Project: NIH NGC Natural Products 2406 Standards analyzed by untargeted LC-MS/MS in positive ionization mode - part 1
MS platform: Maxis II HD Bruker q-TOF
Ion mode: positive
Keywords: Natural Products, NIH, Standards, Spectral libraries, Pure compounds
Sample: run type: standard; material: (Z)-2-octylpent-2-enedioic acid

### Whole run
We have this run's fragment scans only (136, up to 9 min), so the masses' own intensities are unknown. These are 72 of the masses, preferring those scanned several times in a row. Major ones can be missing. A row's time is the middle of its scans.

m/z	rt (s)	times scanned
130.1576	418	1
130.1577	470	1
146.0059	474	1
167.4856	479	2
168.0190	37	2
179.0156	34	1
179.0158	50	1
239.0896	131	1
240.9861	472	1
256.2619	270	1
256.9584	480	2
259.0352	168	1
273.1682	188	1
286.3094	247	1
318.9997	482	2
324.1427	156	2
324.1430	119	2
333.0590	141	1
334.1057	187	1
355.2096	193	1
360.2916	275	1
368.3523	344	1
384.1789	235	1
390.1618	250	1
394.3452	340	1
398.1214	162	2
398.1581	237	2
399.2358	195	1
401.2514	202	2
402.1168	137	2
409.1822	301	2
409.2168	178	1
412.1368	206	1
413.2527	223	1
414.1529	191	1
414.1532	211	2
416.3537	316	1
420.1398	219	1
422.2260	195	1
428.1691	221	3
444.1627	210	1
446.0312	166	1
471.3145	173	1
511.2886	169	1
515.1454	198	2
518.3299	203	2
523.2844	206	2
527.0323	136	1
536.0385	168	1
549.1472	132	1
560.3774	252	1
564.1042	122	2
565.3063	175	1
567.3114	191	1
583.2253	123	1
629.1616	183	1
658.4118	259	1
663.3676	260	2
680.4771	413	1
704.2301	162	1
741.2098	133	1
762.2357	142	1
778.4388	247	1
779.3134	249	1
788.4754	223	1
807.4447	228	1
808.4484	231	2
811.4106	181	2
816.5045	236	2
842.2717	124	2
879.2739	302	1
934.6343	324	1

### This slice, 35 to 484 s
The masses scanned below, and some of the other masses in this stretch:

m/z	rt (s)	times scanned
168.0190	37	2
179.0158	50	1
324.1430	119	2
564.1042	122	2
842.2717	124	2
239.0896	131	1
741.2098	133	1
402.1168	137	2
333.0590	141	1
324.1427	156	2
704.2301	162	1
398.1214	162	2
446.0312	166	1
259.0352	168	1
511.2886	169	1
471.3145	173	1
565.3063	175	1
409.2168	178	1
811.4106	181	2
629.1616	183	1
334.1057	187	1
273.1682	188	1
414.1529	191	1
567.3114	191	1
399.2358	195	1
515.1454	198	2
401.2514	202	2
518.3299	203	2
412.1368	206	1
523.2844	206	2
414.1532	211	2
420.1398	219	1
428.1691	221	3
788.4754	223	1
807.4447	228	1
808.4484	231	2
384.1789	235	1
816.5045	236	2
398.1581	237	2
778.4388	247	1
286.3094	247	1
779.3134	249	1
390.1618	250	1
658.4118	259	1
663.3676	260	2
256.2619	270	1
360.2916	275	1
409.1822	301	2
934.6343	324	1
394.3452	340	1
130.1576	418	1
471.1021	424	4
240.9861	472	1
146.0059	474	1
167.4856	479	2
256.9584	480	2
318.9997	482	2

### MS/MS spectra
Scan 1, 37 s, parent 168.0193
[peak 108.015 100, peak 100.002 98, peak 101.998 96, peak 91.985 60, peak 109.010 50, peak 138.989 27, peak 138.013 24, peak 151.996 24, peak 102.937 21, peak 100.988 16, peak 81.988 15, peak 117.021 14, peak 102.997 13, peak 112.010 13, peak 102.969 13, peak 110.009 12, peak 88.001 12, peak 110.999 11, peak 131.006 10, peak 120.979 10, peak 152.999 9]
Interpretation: Probably not a sample metabolite as such: magnesium adduct ion, MgC5H8N2OS+. (p = 0.67)

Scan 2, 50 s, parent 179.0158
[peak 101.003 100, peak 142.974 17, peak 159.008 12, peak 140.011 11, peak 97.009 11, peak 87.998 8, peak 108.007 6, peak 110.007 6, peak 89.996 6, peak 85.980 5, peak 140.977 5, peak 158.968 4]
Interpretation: Ion formula probably C4H12NaO2S2+. This scan alone may not settle the call. (p = 0.51).
Annotated peaks: 101.003 = C2H6NaOS+

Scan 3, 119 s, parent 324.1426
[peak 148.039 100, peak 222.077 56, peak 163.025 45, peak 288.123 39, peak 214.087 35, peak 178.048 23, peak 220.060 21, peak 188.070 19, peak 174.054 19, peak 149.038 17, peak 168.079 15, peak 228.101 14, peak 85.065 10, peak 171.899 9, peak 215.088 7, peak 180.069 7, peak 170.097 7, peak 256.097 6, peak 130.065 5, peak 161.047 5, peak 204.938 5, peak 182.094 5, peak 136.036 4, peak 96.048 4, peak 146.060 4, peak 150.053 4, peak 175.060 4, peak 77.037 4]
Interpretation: Ion formula C16H22NO6+; adduct and structure open. (p = 0.93).
Annotated peaks: 288.123 = C16H18NO4+ | 256.097 = C15H14NO3+ | 228.101 = C14H14NO2+ | 222.077 = C11H12NO4+ | 220.060 = C11H10NO4+ | 214.087 = C13H12NO2+ | 188.070 = C11H10NO2+ | 178.048 = C9H8NO3+ | 174.054 = C10H8NO2+ | 170.097 = C12H12N+ | 168.079 = C12H10N+ | 163.025 = C5H7O6+ | 148.039 = C8H6NO2+ | 146.060 = C9H8NO+ | 130.065 = C9H8N+ | 85.065 = C5H9O+ | 77.037 = C6H5+

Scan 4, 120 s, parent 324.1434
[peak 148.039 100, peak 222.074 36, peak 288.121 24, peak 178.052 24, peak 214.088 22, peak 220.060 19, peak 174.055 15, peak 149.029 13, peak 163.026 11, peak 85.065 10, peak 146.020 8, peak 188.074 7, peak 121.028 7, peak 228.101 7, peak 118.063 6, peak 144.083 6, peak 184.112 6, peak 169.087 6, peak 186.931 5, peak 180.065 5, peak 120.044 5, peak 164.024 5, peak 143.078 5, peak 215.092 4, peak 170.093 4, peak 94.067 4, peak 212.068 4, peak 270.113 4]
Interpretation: Ion formula C16H22NO6+; adduct and structure open. (p = 0.93).
Annotated peaks: 288.121 = C16H18NO4+ | 270.113 = C16H16NO3+ | 228.101 = C14H14NO2+ | 222.074 = C11H12NO4+ | 220.060 = C11H10NO4+ | 214.088 = C13H12NO2+ | 184.112 = C13H14N+ | 180.065 = C9H10NO3+ | 178.052 = C9H8NO3+ | 174.055 = C10H8NO2+ | 169.087 = C9H13O3+ | 148.039 = C8H6NO2+ | 144.083 = C10H10N+ | 121.028 = C7H5O2+ | 120.044 = C7H6NO+ | 85.065 = C5H9O+

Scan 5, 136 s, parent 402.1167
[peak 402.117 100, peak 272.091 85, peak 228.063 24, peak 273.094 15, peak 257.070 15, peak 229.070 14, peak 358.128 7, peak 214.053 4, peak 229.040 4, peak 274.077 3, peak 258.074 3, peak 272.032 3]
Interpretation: Ion formula probably C20H20NO8+. (p = 0.64).
Annotated peaks: 402.117 = C20H20NO8+ precursor | 358.128 = C19H20NO6+ | 272.091 = C15H14NO4+ | 229.070 = C10H13O6+
Ranked candidates for C20H19NO8 [M+H]+: COc1ccc(N2C(=O)C3C4C=CC(C(OC(C)=O)OC(C)=O)(O4)C3C2=O)cc1 0.18 | COc1cc(OC2OCC(=O)C(O)C2O)c(OC)c2c1-c1nccc(C)c1C2=O (in silico) 0.11 | not listed 0.71

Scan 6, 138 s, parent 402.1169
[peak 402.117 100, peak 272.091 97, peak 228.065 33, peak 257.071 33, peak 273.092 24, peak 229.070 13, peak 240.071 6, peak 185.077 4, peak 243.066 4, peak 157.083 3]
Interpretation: Ion formula probably C20H20NO8+. (p = 0.55).
Annotated peaks: 402.117 = C20H20NO8+ precursor | 272.091 = C15H14NO4+ | 243.066 = C14H11O4+ | 228.065 = C13H10NO3+
Ranked candidates for C20H19NO8 [M+H]+: COc1cc(OC2OCC(=O)C(O)C2O)c(OC)c2c1-c1nccc(C)c1C2=O (in silico) 0.11 | COc1ccc(N2C(=O)C3C4C=CC(C(OC(C)=O)OC(C)=O)(O4)C3C2=O)cc1 0.08 | not listed 0.81

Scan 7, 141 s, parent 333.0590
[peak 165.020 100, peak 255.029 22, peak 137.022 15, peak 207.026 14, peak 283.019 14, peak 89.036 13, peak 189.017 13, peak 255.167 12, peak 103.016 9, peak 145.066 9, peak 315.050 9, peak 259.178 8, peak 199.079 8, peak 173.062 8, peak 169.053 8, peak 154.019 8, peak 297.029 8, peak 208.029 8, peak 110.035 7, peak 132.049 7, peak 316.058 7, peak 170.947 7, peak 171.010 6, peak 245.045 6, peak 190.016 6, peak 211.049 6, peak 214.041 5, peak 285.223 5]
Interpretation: Ion C16H13O8+, likely [M+H]+ of C16H12O8; structure open. (p = 0.79).
Annotated peaks: 315.050 = C16H11O7+ | 245.045 = C13H9O5+ | 165.020 = C8H5O4+ | 145.066 = C10H9O+ | 137.022 = C7H5O3+
Ranked candidates for C16H12O8 [M+H]+: COC(=O)c1cc(O)c(C(=O)c2c(O)cccc2C(=O)O)c(O)c1 0.45 | not listed 0.55

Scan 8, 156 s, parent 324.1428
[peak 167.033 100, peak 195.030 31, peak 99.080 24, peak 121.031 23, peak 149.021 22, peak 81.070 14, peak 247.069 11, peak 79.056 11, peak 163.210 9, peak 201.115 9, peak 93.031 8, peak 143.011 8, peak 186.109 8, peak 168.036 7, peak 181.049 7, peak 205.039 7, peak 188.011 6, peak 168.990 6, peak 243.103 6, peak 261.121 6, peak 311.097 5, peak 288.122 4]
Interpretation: [M+NH4]+ of C16H18O6: [IIN-based: Match], CC1CCCC2OC2C(=O)c2c(O)cc(O)cc2CC(=O)O1. (p = 1.00).
Annotated peaks: 288.122 = C16H18NO4+ | 243.103 = C15H15O3+ | 195.030 = C9H7O5+ | 181.049 = C9H9O4+ | 167.033 = C8H7O4+ | 99.080 = C6H11O+ | 81.070 = C6H9+ | 79.056 = C6H7+
Ranked candidates for C16H18O6 [M+NH4]+: [IIN-based: Match], CC1CCCC2OC2C(=O)c2c(O)cc(O)cc2CC(=O)O1 1.00 | not listed 0.00

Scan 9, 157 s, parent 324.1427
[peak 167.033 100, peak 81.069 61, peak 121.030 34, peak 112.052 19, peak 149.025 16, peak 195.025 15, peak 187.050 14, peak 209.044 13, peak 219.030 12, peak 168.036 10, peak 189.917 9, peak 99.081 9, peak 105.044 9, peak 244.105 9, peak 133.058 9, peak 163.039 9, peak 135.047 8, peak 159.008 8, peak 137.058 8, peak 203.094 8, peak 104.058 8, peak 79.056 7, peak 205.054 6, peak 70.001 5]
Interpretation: [M+NH4]+ of C16H18O6, probably [IIN-based: Match], CC1CCCC2OC2C(=O)c2c(O)cc(O)cc2CC(=O)O1. (p = 0.71).
Annotated peaks: 209.044 = C10H9O5+ | 167.033 = C8H7O4+ | 163.039 = C9H7O3+ | 149.025 = C8H5O3+ | 121.030 = C7H5O2+ | 99.081 = C6H11O+ | 81.069 = C6H9+ | 79.056 = C6H7+
Ranked candidates for C16H18O6 [M+NH4]+: [IIN-based: Match], CC1CCCC2OC2C(=O)c2c(O)cc(O)cc2CC(=O)O1 0.71 | not listed 0.29

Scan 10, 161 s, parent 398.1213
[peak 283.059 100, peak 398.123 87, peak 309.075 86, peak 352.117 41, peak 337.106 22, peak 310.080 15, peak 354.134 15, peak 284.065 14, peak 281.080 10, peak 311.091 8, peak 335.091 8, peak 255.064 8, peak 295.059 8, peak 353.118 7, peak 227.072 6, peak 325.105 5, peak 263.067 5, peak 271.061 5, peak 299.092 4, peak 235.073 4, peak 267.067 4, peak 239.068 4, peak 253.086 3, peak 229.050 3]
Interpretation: Ion formula probably C21H20NO7+. (p = 0.73).
Annotated peaks: 398.123 = C21H20NO7+ precursor | 354.134 = C20H20NO5+ | 352.117 = C20H18NO5+ | 337.106 = C20H17O5+ | 335.091 = C20H15O5+ | 325.105 = C19H17O5+ | 311.091 = C18H15O5+ | 309.075 = C18H13O5+ | 295.059 = C17H11O5+ | 283.059 = C16H11O5+ | 281.080 = C17H13O4+ | 271.061 = C15H11O5+ | 263.067 = C17H11O3+ | 255.064 = C15H11O4+ | 227.072 = C14H11O3+

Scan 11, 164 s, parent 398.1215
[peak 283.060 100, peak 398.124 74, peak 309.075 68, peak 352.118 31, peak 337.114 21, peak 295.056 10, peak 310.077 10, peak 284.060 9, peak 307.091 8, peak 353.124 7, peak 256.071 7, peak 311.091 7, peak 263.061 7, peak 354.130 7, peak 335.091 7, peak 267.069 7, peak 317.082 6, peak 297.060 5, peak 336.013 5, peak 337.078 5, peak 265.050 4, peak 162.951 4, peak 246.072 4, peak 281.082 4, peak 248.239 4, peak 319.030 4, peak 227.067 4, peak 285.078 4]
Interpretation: Ion formula probably C21H20NO7+. (p = 0.73).
Annotated peaks: 398.124 = C21H20NO7+ precursor | 354.130 = C20H20NO5+ | 352.118 = C20H18NO5+ | 335.091 = C20H15O5+ | 317.082 = C20H13O4+ | 311.091 = C18H15O5+ | 309.075 = C18H13O5+ | 283.060 = C16H11O5+ | 281.082 = C17H13O4+ | 265.050 = C16H9O4+

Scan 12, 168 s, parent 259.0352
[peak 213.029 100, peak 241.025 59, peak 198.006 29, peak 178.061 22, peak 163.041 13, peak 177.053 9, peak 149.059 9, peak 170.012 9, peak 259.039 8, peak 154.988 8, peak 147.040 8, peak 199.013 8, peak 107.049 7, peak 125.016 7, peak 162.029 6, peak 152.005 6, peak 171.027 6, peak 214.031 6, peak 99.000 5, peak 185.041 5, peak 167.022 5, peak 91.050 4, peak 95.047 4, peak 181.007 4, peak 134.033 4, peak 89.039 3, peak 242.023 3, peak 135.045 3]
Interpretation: Ion C11H12ClO5+, likely [M+H]+ of C11H11ClO5; structure open. (p = 0.93). Class: Benzopyrans.
Annotated peaks: 259.039 = C11H12ClO5+ precursor | 241.025 = C11H10ClO4+ | 213.029 = C10H10ClO3+ | 177.053 = C10H9O3+ | 163.041 = C9H7O3+ | 154.988 = C7H4ClO2+ | 149.059 = C9H9O2+ | 125.016 = C7H6Cl+ | 107.049 = C7H7O+ | 99.000 = C5H4Cl+
Ranked candidates for C11H11ClO5 [M+H]+: COc1cc2c(c(O)c1Cl)C(=O)OC(C)C2O 0.28 | 5-chloro-4-hydroxy-6-methoxymellein, COc1cc(O)c2c(c1Cl)C(O)C(C)OC2=O 0.10 | COc1cc(O)c(Cl)c2c1C(=O)OC(C)C2O (in silico) 0.03 | not listed 0.59

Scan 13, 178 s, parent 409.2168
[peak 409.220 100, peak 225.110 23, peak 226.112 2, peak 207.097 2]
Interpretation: Ion C20H34NaO7+, likely [M+Na]+ of C20H34O7; structure open. (p = 0.99).
Annotated peaks: 409.220 = C20H34NaO7+ precursor | 207.097 = C10H16NaO3+
Ranked candidates for C20H34O7 [M+Na]+: CC(O)CC1CCC(C(C)C(=O)OC(C)CC2CCC(C(C)C(=O)O)O2)O1 0.21 | not listed 0.79

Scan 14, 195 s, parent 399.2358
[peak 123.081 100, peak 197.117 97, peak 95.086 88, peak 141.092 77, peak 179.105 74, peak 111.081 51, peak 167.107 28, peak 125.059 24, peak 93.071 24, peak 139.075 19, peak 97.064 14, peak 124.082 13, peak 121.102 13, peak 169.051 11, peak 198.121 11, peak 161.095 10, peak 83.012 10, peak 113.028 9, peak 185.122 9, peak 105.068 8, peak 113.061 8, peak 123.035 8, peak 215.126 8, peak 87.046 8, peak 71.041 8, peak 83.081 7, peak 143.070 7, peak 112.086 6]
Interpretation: Ion C21H35O7+, likely [M+H]+ of C21H34O7; structure open. (p = 0.80).
Annotated peaks: 215.126 = C11H19O4+ | 197.117 = C11H17O3+ | 179.105 = C11H15O2+ | 169.051 = C8H9O4+ | 167.107 = C10H15O2+ | 161.095 = C11H13O+ | 143.070 = C7H11O3+ | 141.092 = C8H13O2+ | 139.075 = C8H11O2+ | 125.059 = C7H9O2+ | 123.081 = C8H11O+ | 121.102 = C9H13+ | 113.061 = C6H9O2+ | 111.081 = C7H11O+ | 105.068 = C8H9+ | 97.064 = C6H9O+ | 95.086 = C7H11+ | 93.071 = C7H9+ | 83.012 = C4H3O2+

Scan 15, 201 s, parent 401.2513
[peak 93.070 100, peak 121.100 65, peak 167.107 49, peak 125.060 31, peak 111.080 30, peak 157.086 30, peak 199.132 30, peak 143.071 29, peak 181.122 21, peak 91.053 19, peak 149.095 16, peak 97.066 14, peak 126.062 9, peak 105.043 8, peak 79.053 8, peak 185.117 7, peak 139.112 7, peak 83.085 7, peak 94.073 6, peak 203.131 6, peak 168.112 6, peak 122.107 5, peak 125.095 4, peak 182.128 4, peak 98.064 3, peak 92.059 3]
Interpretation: Ion C21H37O7+, likely [M+H]+ of C21H36O7; structure open. (p = 0.95).
Annotated peaks: 199.132 = C11H19O3+ | 185.117 = C10H17O3+ | 181.122 = C11H17O2+ | 167.107 = C10H15O2+ | 157.086 = C8H13O3+ | 149.095 = C10H13O+ | 143.071 = C7H11O3+ | 139.112 = C9H15O+ | 125.060 = C7H9O2+ | 121.100 = C9H13+ | 111.080 = C7H11O+ | 97.066 = C6H9O+ | 93.070 = C7H9+ | 91.053 = C7H7+ | 83.085 = C6H11+ | 79.053 = C6H7+
Ranked candidates for C21H36O7 [M+H]+: homononactyl nonactate, CCC(CC1CCC(C(C)C(=O)O)O1)OC(=O)C(C)C1CCC(CC(C)O)O1 0.08 | Bonactin, CCC(O)CC1CCC(C(C)C(=O)OC(C)CC2CCC(C(C)C(=O)O)O2)O1 0.06 | COC(=O)C(C)C1CCC(CC(C)OC(=O)C(C)C2CCC(CC(C)O)O2)O1 (in silico) 0.05 | Feigrisolide C, CCC(O)CC1CCC(O)C(C)C(=O)OC(C)CC2CCC(O2)C(C)C(=O)O1 0.03 | not listed 0.78

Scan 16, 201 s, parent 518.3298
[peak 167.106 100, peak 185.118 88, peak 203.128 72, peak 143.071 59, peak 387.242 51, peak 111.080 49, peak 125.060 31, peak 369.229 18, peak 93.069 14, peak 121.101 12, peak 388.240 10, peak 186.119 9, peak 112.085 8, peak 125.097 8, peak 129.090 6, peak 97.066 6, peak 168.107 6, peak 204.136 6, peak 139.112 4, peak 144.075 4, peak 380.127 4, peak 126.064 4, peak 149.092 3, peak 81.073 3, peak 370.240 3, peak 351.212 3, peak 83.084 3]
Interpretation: Ion formula probably C26H49NO7P+. This scan alone may not settle the call. (p = 0.58).
Annotated peaks: 203.128 = C10H19O4+ | 185.118 = C10H17O3+ | 167.106 = C10H15O2+ | 143.071 = C7H11O3+ | 139.112 = C9H15O+ | 129.090 = C7H13O2+ | 125.097 = C8H13O+ | 125.060 = C7H9O2+ | 121.101 = C9H13+ | 111.080 = C7H11O+ | 97.066 = C6H9O+ | 93.069 = C7H9+

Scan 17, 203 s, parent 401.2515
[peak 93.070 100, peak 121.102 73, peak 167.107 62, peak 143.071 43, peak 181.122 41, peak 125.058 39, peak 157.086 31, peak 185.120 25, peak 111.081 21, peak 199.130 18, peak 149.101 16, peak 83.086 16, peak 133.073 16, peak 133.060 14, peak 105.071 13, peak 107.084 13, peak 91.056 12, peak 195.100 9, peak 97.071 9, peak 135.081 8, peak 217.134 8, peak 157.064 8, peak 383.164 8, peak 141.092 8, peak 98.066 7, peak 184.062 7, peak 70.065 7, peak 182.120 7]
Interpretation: Ion C21H37O7+, likely [M+H]+ of C21H36O7; structure open. (p = 0.92).
Annotated peaks: 195.100 = C11H15O3+ | 181.122 = C11H17O2+ | 167.107 = C10H15O2+ | 157.086 = C8H13O3+ | 157.064 = C11H9O+ | 143.071 = C7H11O3+ | 141.092 = C8H13O2+ | 135.081 = C9H11O+ | 125.058 = C7H9O2+ | 121.102 = C9H13+ | 111.081 = C7H11O+ | 107.084 = C8H11+ | 105.071 = C8H9+ | 93.070 = C7H9+ | 91.056 = C7H7+ | 83.086 = C6H11+
Ranked candidates for C21H36O7 [M+H]+: homononactyl nonactate, CCC(CC1CCC(C(C)C(=O)O)O1)OC(=O)C(C)C1CCC(CC(C)O)O1 0.08 | Bonactin, CCC(O)CC1CCC(C(C)C(=O)OC(C)CC2CCC(C(C)C(=O)O)O2)O1 0.06 | COC(=O)C(C)C1CCC(CC(C)OC(=O)C(C)C2CCC(CC(C)O)O2)O1 (in silico) 0.05 | Feigrisolide C, CCC(O)CC1CCC(O)C(C)C(=O)OC(C)CC2CCC(O2)C(C)C(=O)O1 0.03 | not listed 0.78

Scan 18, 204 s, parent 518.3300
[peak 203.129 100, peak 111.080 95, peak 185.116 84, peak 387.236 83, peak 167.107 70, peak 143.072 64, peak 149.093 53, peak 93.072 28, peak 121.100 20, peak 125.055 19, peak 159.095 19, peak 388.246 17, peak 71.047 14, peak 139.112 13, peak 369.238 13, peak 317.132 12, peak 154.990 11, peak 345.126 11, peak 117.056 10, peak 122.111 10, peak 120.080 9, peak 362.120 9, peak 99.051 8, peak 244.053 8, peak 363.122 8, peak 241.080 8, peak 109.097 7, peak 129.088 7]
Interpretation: Ion formula probably C26H49NO7P+. This scan alone may not settle the call. (p = 0.58).
Annotated peaks: 203.129 = C10H19O4+ | 185.116 = C10H17O3+ | 167.107 = C10H15O2+ | 154.990 = C6H4O3P+ | 143.072 = C7H11O3+ | 139.112 = C9H15O+ | 121.100 = C9H13+ | 120.080 = C8H10N+ | 117.056 = C5H9O3+ | 111.080 = C7H11O+

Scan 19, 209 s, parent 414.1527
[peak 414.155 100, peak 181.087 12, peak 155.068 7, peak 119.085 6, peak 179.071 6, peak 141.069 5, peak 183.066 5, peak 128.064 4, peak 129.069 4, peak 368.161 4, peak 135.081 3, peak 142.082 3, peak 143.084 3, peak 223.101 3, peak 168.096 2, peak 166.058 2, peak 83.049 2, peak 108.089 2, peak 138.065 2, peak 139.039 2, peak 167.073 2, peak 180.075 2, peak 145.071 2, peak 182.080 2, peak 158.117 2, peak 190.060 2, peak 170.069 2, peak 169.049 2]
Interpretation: Ion formula probably C22H24NO7+. This scan alone may not settle the call. (p = 0.63).
Annotated peaks: 414.155 = C22H24NO7+ precursor | 183.066 = C9H11O4+ | 182.080 = C9H12NO3+ | 181.087 = C10H13O3+ | 179.071 = C10H11O3+ | 169.049 = C8H9O4+ | 158.117 = C8H16NO2+ | 143.084 = C11H11+ | 141.069 = C11H9+ | 139.039 = C7H7O3+ | 135.081 = C9H11O+ | 129.069 = C10H9+ | 119.085 = C9H11+ | 83.049 = C5H7O+

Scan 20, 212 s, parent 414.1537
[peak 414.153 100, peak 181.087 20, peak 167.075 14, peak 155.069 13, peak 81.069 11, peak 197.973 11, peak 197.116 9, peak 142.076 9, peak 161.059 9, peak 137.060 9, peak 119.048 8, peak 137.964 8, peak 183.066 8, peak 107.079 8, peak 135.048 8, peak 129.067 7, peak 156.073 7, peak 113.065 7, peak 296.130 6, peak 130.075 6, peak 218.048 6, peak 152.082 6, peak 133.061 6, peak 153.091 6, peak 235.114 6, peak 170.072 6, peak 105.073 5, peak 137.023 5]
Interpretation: Ion formula probably C22H24NO7+. This scan alone may not settle the call. (p = 0.73).
Annotated peaks: 414.153 = C22H24NO7+ precursor | 296.130 = C18H18NO3+ | 235.114 = C17H15O+ | 197.116 = C11H17O3+ | 183.066 = C9H11O4+ | 181.087 = C10H13O3+ | 161.059 = C10H9O2+ | 155.069 = C8H11O3+ | 153.091 = C9H13O2+ | 137.060 = C8H9O2+ | 137.023 = C7H5O3+ | 119.048 = C8H7O+ | 81.069 = C6H9+

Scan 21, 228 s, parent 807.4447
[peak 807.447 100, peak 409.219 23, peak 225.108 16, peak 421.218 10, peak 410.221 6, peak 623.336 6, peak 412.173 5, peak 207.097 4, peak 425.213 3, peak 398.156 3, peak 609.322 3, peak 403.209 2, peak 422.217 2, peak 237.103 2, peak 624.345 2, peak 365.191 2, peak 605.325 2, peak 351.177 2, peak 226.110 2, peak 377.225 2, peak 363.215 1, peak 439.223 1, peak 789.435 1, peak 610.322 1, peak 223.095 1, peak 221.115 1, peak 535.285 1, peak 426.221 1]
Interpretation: Ion formula probably C41H68NaO14+. (p = 0.58).
Annotated peaks: 807.447 = C41H68NaO14+ precursor | 789.435 = C41H66NaO13+ | 225.108 = C10H18NaO4+ | 221.115 = C11H18NaO3+ | 207.097 = C10H16NaO3+

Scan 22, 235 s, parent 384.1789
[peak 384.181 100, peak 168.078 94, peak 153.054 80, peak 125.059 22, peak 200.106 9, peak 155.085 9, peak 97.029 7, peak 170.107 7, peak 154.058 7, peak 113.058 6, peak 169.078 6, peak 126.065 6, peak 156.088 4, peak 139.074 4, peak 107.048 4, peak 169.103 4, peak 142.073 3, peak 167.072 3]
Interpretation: Ion formula probably C22H26NO5+. (p = 0.56).
Annotated peaks: 384.181 = C22H26NO5+ precursor | 200.106 = C13H14NO+ | 155.085 = C12H11+ | 153.054 = C8H9O3+ | 139.074 = C8H11O2+ | 125.059 = C7H9O2+ | 113.058 = C6H9O2+ | 107.048 = C7H7O+ | 97.029 = C5H5O2+

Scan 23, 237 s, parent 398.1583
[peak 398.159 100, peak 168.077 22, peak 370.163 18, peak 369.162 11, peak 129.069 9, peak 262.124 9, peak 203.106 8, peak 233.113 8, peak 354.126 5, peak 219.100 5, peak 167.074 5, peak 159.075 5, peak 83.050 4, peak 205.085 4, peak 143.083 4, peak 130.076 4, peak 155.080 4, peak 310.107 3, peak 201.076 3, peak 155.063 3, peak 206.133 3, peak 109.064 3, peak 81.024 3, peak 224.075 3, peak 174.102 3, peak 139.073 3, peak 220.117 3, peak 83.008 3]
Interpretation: [M+H]+ of C22H23NO6, probably COc1oc(C2CC(=CC(C)=Cc3ccc([N+](=O)[O-])cc3)CO2)c(C)c(=O)c1C. (p = 0.81).
Annotated peaks: 398.159 = C22H24NO6+ precursor | 370.163 = C21H24NO5+ | 310.107 = C18H16NO4+ | 262.124 = C18H16NO+ | 219.100 = C13H15O3+ | 205.085 = C12H13O3+ | 203.106 = C13H15O2+ | 201.076 = C9H13O5+ | 129.069 = C10H9+ | 109.064 = C7H9O+ | 83.050 = C5H7O+
Ranked candidates for C22H23NO6 [M+H]+: COc1oc(C2CC(=CC(C)=Cc3ccc([N+](=O)[O-])cc3)CO2)c(C)c(=O)c1C 0.81 | isoaureothine, COc1c(C)c(C2CC(=CC(C)=Cc3ccc([N+](=O)[O-])cc3)CO2)oc(=O)c1C 0.04 | not listed 0.15

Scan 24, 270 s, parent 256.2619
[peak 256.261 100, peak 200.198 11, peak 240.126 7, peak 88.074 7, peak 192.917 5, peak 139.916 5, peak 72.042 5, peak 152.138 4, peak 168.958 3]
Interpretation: Ion formula probably C16H34NO+. This scan alone may not settle the call.

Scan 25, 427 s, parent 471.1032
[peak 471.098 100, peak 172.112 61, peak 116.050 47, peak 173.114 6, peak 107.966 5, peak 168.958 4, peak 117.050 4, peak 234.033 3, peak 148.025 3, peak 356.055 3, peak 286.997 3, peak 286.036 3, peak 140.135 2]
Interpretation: Probably not a sample metabolite as such: aluminium adduct ion, AlC17H25O12Na+. (p = 0.61)

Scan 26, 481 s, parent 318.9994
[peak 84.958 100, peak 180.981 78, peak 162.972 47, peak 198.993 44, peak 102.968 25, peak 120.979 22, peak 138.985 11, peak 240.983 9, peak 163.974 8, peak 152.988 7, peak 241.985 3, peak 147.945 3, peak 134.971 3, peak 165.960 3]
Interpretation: Reads as inorganic or metal-containing ion. (p = 0.80)

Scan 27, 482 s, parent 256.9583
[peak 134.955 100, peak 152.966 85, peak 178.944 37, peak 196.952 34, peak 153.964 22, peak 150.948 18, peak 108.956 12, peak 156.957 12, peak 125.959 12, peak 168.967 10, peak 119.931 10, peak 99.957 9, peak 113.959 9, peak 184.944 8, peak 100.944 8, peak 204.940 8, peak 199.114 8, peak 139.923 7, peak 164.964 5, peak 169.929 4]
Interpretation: Reads as inorganic or metal-containing ion. This scan alone may not settle the call. (p = 0.68)

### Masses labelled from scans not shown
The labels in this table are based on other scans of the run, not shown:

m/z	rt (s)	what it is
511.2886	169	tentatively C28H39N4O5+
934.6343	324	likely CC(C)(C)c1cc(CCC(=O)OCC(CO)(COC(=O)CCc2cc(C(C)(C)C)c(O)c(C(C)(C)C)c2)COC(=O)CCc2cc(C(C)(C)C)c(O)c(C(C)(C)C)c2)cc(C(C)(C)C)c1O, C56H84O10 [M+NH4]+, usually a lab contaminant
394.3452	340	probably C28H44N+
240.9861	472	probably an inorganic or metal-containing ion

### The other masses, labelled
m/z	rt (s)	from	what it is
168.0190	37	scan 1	probably a magnesium adduct ion
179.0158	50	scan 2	tentatively C4H12NaO2S2+
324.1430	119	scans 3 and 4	C16H22NO6+
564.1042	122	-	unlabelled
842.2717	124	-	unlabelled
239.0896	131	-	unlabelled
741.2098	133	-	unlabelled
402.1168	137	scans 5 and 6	tentatively C20H20NO8+
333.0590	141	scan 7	probably C16H12O8 [M+H]+
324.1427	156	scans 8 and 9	[IIN-based: Match], C16H18O6 [M+NH4]+
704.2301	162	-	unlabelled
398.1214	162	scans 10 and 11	tentatively C21H20NO7+
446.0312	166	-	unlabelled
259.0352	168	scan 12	probably C11H11ClO5 [M+H]+
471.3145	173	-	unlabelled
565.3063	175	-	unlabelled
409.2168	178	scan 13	probably C20H34O7 [M+Na]+
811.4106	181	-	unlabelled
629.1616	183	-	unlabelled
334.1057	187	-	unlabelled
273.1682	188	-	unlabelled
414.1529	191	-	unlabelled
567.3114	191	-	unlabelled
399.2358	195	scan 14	probably C21H34O7 [M+H]+
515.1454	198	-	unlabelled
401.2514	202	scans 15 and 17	probably C21H36O7 [M+H]+
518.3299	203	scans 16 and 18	tentatively C26H49NO7P+
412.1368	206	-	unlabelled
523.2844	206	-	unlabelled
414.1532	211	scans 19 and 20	tentatively C22H24NO7+
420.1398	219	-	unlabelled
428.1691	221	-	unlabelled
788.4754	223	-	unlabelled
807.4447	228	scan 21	tentatively C41H68NaO14+
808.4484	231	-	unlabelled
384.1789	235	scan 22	tentatively C22H26NO5+
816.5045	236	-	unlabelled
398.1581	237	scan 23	likely COc1oc(C2CC(=CC(C)=Cc3ccc([N+](=O)[O-])cc3)CO2)c(C)c(=O)c1C, C22H23NO6 [M+H]+
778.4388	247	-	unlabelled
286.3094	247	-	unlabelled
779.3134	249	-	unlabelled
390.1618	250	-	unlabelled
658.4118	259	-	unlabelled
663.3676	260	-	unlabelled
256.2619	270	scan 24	tentatively C16H34NO+
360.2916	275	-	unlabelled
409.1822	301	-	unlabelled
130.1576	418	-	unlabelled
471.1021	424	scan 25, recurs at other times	probably an aluminium adduct ion (perhaps background, or a peak's tail)
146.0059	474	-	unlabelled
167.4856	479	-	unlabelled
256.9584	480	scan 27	probably an inorganic or metal-containing ion
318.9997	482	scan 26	probably an inorganic or metal-containing ion